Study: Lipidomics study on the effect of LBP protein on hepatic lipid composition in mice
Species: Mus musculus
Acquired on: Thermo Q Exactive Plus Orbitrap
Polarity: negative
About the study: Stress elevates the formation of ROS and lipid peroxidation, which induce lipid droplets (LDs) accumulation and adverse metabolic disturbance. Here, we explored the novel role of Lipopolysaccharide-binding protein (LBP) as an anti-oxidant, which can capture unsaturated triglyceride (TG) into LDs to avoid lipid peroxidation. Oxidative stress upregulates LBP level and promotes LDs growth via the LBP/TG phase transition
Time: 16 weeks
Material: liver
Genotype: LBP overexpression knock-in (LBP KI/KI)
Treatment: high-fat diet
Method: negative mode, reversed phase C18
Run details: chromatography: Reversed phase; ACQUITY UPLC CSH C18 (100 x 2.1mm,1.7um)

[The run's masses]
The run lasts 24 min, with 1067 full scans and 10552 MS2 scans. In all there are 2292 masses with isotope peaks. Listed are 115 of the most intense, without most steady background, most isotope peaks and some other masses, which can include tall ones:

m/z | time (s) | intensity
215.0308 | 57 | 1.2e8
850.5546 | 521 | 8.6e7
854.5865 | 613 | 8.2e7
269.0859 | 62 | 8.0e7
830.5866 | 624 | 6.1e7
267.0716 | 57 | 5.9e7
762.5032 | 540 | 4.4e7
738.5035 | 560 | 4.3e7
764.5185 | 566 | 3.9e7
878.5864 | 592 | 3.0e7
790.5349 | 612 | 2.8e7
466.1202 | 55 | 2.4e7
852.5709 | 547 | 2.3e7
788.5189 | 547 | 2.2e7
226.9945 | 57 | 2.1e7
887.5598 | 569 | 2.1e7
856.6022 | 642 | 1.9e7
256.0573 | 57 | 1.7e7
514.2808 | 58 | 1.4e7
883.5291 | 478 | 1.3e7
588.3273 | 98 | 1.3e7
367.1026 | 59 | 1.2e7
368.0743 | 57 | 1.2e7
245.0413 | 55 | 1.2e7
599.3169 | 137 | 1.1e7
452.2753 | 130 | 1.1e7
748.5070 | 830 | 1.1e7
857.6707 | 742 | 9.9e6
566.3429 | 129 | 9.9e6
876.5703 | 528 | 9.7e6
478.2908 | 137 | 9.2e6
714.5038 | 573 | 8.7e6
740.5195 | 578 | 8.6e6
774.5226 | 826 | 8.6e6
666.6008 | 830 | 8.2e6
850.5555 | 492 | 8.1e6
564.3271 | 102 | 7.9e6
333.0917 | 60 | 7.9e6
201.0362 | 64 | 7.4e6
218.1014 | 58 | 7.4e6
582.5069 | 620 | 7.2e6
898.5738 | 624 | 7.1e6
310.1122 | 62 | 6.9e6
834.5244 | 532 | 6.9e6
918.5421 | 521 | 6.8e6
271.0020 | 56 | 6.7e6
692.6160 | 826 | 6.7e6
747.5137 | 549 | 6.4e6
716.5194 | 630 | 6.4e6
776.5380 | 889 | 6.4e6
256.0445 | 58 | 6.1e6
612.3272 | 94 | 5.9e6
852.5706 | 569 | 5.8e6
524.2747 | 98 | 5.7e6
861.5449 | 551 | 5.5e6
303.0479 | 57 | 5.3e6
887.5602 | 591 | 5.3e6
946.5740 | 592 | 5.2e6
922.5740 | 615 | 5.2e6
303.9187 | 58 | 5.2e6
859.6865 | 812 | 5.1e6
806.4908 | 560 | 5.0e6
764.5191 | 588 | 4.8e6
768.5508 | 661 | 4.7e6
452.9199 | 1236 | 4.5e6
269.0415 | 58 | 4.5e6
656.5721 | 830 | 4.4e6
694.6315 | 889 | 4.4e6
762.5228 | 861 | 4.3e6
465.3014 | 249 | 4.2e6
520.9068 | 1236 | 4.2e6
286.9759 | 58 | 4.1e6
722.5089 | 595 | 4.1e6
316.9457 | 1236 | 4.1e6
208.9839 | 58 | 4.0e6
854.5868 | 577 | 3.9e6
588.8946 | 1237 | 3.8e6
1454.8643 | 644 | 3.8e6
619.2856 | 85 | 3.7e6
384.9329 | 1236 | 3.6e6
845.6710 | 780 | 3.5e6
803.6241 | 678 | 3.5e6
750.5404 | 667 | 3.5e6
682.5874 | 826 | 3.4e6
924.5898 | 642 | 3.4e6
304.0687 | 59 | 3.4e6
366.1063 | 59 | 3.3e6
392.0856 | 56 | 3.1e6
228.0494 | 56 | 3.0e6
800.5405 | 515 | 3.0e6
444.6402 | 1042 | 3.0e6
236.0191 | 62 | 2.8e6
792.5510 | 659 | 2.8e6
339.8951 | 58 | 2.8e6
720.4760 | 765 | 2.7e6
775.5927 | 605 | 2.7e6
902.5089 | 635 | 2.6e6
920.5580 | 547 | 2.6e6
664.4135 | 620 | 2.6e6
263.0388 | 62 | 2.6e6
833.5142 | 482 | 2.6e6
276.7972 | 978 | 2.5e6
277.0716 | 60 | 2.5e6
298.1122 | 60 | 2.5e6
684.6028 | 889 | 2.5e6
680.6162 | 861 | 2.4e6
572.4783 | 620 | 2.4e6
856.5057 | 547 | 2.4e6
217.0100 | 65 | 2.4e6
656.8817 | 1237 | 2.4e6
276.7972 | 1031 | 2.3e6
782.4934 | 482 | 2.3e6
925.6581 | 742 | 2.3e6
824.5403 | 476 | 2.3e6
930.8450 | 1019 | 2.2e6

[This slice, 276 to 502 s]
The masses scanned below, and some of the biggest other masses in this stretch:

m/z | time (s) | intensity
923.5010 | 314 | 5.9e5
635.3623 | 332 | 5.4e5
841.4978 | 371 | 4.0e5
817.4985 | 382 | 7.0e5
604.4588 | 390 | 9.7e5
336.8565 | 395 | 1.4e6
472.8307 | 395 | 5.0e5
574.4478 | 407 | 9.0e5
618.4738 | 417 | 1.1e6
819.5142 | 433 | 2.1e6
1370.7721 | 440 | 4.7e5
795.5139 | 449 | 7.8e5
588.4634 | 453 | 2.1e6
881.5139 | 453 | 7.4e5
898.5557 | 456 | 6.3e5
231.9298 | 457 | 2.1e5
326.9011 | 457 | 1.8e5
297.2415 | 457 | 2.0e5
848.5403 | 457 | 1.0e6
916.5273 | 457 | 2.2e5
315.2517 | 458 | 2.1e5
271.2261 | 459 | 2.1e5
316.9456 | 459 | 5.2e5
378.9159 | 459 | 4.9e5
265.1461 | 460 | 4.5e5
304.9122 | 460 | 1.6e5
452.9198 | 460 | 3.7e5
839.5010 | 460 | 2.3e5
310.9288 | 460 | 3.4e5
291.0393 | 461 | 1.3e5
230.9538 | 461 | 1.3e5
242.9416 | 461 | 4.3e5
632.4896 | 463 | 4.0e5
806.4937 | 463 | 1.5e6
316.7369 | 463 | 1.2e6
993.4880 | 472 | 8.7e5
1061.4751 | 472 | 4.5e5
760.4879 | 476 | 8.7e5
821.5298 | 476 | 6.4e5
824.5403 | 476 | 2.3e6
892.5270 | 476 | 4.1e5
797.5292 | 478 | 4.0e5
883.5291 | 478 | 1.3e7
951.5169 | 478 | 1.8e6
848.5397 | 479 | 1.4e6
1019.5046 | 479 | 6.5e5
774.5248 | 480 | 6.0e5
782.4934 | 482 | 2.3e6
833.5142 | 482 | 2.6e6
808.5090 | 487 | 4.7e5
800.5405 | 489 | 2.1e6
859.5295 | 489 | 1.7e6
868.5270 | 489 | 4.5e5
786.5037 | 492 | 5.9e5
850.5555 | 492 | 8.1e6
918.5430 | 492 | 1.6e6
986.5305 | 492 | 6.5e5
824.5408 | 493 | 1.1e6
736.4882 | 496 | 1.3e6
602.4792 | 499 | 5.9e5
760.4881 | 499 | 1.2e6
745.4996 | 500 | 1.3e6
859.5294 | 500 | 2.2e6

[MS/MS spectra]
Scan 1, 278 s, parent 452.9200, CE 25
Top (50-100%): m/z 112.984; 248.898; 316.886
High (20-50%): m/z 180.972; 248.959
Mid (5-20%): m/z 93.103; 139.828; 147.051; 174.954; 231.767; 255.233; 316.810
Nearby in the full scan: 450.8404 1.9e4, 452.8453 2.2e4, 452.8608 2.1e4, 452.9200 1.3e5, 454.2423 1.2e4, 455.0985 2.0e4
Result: Reads as inorganic or metal-containing ion. (p = 0.80)

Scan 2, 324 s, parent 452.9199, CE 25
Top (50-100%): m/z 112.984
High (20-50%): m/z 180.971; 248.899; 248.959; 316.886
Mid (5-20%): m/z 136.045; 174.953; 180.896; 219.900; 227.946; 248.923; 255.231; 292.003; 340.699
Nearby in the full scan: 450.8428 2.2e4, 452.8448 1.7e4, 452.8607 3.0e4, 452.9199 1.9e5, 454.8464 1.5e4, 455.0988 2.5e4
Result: Reads as inorganic or metal-containing ion. (p = 0.80)

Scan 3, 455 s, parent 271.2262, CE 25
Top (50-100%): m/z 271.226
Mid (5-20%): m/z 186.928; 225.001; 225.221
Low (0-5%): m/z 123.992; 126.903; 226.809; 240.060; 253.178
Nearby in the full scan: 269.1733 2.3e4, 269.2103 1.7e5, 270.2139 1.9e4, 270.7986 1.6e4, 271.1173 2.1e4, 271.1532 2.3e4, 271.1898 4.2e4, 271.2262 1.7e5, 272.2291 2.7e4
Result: Ion formula probably C16H31O3-.

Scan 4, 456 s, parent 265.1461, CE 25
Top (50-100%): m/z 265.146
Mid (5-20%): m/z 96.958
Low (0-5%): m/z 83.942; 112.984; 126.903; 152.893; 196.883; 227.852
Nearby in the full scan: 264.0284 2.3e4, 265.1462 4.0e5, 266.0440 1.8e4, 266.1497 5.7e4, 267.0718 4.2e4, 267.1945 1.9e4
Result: Reads as inorganic or metal-containing ion. (p = 0.80)

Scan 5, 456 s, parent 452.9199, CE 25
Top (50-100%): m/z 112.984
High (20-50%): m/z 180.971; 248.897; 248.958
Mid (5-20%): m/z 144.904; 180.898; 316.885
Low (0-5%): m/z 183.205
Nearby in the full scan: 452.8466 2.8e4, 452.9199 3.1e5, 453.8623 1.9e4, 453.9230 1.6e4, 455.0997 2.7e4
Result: Reads as inorganic or metal-containing ion. (p = 0.80)

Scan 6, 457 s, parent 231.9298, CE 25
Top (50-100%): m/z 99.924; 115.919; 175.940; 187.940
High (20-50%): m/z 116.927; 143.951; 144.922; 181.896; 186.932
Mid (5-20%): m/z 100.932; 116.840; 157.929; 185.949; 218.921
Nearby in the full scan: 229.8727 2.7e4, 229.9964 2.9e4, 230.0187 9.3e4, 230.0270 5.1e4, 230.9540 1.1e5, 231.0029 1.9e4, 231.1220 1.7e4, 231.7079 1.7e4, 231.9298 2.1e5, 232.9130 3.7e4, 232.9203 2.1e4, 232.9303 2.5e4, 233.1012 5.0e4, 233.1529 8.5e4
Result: Reads as inorganic or metal-containing ion. (p = 0.80)

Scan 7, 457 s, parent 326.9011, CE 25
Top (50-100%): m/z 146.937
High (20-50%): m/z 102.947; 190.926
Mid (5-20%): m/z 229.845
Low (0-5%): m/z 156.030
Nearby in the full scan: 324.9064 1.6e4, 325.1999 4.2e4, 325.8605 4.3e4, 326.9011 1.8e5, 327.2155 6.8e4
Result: Reads as inorganic or metal-containing ion. (p = 0.80)

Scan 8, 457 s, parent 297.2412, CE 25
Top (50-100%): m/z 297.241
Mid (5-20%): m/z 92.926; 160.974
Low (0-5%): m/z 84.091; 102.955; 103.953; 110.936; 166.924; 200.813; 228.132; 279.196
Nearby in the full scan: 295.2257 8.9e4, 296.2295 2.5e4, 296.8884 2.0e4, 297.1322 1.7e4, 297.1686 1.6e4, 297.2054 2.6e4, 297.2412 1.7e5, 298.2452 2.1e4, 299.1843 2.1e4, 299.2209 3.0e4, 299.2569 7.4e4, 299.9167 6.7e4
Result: Ion formula probably C18H33O3-. This scan alone may not settle the call.

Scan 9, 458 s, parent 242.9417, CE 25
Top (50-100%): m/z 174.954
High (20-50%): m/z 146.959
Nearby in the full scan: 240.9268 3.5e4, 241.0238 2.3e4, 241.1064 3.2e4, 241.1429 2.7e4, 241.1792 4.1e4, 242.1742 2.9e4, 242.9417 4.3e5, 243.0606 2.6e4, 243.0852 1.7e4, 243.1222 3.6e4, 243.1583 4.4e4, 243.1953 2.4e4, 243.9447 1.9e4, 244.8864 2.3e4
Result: Reads as inorganic or metal-containing ion. This scan alone may not settle the call. (p = 0.78)

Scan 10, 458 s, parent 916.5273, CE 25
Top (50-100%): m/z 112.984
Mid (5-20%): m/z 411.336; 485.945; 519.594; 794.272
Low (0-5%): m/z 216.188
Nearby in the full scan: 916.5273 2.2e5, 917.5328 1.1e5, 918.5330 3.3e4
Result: Ion formula probably C48H80NNaO12P-. Another ion of the same compound would help confirm this. (p = 0.74).
Peaks:
  112.984 = C2H2NaO4-

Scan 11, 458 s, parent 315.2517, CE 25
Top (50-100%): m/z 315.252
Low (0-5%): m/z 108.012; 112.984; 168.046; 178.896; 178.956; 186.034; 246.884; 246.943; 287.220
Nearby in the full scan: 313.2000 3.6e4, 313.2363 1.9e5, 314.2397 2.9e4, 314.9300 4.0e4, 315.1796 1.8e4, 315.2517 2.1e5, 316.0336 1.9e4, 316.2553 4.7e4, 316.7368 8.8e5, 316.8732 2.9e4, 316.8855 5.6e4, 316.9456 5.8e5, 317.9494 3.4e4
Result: The ion is C18H35O4-. This scan alone may not settle the call.

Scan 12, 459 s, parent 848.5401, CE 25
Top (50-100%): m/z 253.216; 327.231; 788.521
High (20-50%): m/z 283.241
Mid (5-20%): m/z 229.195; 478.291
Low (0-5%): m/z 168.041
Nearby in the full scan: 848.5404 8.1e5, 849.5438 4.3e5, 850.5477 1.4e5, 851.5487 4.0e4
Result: phosphatidylcholine; PC 16:1_22:6; C46H78NO8P; [M+HCOO]-.
Peaks:
  168.041 = C4H11NO4P-
  229.195 = C17H25-
  253.216 = C16H29O2-
  283.241 = C21H31-
  327.231 = C22H31O2-

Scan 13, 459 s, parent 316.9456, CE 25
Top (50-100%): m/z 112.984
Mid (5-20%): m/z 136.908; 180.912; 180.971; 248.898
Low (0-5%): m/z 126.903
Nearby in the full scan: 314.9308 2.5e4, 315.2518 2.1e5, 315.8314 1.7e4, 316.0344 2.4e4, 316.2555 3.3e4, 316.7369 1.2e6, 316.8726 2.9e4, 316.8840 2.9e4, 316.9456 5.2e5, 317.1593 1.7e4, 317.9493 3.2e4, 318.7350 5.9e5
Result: Reads as inorganic or metal-containing ion. (p = 0.80) The spectrum may be mixed.

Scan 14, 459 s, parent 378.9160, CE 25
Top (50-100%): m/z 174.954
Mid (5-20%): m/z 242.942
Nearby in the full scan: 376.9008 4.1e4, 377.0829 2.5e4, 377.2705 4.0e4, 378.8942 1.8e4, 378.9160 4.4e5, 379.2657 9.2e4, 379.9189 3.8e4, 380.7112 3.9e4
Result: Reads as inorganic or metal-containing ion. (p = 0.80)

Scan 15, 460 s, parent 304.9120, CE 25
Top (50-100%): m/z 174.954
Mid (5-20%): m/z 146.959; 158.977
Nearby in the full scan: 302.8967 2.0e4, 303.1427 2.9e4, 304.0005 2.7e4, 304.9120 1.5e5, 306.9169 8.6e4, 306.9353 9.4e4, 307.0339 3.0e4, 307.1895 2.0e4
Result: Reads as inorganic or metal-containing ion. This scan alone may not settle the call. (p = 0.78)

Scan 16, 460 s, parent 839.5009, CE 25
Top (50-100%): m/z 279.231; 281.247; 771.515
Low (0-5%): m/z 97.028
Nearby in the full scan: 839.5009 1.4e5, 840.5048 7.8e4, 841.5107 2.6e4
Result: Ion formula probably C45H76O12P-.
Peaks:
  97.028 = C5H5O2-
  279.231 = C18H31O2-
  281.247 = C18H33O2-

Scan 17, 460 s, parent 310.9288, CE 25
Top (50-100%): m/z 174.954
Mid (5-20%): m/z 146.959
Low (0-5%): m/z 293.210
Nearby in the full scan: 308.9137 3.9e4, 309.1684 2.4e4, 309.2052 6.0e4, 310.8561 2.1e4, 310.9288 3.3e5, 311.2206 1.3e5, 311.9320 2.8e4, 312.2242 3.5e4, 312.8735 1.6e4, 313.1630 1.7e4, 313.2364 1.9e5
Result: Reads as inorganic or metal-containing ion. (p = 0.80)

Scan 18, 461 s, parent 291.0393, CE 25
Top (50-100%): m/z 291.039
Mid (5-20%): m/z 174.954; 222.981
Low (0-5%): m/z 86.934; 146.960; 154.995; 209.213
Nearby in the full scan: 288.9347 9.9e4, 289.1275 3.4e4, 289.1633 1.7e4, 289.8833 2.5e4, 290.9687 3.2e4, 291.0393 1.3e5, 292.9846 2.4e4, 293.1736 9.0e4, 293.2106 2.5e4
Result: Reads as inorganic or metal-containing ion. (p = 0.80)

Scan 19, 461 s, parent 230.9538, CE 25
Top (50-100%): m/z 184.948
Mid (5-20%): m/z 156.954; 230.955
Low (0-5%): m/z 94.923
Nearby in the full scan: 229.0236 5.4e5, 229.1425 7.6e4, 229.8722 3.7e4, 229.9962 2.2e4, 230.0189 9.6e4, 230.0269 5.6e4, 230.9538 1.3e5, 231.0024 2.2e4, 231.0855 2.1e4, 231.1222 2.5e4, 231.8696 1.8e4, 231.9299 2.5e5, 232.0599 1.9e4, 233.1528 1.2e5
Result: Reads as inorganic or metal-containing ion. (p = 0.80)

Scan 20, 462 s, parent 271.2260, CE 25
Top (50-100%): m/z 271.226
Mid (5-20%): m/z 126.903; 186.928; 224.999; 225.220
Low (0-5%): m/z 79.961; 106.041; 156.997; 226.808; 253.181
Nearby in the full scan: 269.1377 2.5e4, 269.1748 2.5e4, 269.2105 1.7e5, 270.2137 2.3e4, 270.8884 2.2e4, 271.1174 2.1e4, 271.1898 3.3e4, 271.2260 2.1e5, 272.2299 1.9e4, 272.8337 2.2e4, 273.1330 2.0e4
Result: Ion formula probably C16H31O3-.

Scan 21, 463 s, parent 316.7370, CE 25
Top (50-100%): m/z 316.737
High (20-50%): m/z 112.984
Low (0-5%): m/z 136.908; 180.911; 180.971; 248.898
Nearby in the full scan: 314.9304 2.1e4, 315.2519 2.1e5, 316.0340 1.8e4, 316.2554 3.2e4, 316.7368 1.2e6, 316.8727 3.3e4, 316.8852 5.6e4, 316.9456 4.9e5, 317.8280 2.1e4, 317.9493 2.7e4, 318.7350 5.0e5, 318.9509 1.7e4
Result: Reads as inorganic or metal-containing ion. (p = 0.80)

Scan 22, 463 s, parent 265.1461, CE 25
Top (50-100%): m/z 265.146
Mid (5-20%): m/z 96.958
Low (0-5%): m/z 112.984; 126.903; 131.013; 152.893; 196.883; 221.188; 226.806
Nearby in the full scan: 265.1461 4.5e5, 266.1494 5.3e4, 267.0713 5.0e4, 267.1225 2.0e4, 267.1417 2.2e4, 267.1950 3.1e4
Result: Reads as inorganic or metal-containing ion. (p = 0.80)

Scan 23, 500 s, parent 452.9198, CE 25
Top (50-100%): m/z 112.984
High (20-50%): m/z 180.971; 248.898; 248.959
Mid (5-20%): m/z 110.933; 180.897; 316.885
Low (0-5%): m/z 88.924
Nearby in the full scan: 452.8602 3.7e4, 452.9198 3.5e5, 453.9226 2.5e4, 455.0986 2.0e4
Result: Reads as inorganic or metal-containing ion. (p = 0.80)

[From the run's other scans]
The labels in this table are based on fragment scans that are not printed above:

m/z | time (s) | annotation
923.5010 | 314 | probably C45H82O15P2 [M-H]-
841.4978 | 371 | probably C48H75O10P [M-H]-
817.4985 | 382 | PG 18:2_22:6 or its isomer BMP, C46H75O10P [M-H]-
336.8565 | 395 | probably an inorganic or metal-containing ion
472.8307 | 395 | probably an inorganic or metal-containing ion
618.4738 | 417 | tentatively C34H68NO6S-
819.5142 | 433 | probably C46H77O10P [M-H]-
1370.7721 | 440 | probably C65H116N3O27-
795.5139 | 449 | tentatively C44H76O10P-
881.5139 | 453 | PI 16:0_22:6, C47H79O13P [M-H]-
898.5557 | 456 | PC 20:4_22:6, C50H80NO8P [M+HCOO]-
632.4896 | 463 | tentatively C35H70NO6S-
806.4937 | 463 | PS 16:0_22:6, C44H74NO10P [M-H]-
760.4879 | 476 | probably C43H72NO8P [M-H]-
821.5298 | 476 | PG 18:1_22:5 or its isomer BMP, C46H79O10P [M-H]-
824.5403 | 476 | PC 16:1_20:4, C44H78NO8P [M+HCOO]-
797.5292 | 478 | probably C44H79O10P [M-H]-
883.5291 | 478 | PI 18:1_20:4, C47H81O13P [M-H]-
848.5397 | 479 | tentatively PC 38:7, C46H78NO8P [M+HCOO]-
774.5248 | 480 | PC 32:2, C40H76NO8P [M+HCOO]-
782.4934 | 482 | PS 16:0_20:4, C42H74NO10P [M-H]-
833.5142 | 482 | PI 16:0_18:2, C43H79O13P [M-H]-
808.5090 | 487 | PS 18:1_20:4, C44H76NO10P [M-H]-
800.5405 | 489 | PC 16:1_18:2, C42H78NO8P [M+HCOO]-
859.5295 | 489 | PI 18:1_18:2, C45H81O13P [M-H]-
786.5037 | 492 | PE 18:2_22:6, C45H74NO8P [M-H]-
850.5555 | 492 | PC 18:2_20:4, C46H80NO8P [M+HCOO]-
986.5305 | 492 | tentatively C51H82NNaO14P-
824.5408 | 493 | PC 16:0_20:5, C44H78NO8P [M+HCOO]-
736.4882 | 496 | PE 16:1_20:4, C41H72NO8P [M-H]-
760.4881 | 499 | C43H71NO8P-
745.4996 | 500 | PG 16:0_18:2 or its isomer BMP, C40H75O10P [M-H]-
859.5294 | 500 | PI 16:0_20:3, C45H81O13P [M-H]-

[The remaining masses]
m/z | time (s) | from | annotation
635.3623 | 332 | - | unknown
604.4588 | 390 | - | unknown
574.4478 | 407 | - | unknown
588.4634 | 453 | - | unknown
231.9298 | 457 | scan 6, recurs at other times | probably an inorganic or metal-containing ion (perhaps background, or a peak's tail)
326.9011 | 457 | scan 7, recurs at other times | probably an inorganic or metal-containing ion (perhaps background, or a peak's tail)
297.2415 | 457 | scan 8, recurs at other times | tentatively C18H33O3- (perhaps background, or a peak's tail)
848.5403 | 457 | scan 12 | PC 16:1_22:6, C46H78NO8P [M+HCOO]-
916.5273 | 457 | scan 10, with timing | probably [M+HCOO+HCOONa]- of the molecule that gives 848.5403 (PC 16:1_22:6)
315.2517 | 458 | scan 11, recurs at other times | probably C18H35O4- (perhaps background, or a peak's tail)
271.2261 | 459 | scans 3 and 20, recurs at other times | tentatively C16H31O3- (perhaps background, or a peak's tail)
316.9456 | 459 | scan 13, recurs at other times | probably an inorganic or metal-containing ion (perhaps background, or a peak's tail)
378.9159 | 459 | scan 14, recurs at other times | probably an inorganic or metal-containing ion (perhaps background, or a peak's tail)
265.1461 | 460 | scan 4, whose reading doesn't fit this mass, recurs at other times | unknown (perhaps background, or a peak's tail)
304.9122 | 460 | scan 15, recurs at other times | probably an inorganic or metal-containing ion (perhaps background, or a peak's tail)
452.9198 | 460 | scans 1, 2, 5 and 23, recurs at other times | probably an inorganic or metal-containing ion (perhaps background, or a peak's tail)
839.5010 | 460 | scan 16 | tentatively C45H76O12P-
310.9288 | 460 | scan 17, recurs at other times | probably an inorganic or metal-containing ion (perhaps background, or a peak's tail)
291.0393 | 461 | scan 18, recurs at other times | probably an inorganic or metal-containing ion (perhaps background, or a peak's tail)
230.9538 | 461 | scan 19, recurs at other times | probably an inorganic or metal-containing ion (perhaps background, or a peak's tail)
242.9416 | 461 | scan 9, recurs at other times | probably an inorganic or metal-containing ion (perhaps background, or a peak's tail)
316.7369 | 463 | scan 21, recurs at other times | probably an inorganic or metal-containing ion (perhaps background, or a peak's tail)
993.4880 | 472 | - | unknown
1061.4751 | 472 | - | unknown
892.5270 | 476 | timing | probably [M+HCOO+HCOONa]- of the molecule that gives 824.5403 (PC 16:1_20:4)
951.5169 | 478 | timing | probably [M-H+HCOONa]- of the molecule that gives 883.5291 (PI 18:1_20:4)
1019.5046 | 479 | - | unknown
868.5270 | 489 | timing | probably [M+HCOO+HCOONa]- of the molecule that gives 800.5405 (PC 16:1_18:2)
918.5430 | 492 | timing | probably [M+HCOO+HCOONa]- of the molecule that gives 850.5555 (PC 18:2_20:4)
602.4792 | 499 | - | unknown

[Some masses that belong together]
- At 457 s, 2 masses probably come from one molecule, PC 16:1_22:6 (C46H78NO8P): 848.5403 [M+HCOO]- and 916.5273 [M+HCOO+HCOONa]-.
- At 476 s, 2 masses probably come from one molecule, PC 16:1_20:4 (C44H78NO8P): 824.5403 [M+HCOO]- and 892.5270 [M+HCOO+HCOONa]-.
- At 478 s, 2 masses probably come from one molecule, PI 18:1_20:4 (C47H81O13P): 883.5291 [M-H]- and 951.5169 [M-H+HCOONa]-.
- At 489 s, 2 masses probably come from one molecule, PC 16:1_18:2 (C42H78NO8P): 800.5405 [M+HCOO]- and 868.5270 [M+HCOO+HCOONa]-.
- At 492 s, 2 masses probably come from one molecule, PC 18:2_20:4 (C46H80NO8P): 850.5555 [M+HCOO]- and 918.5430 [M+HCOO+HCOONa]-.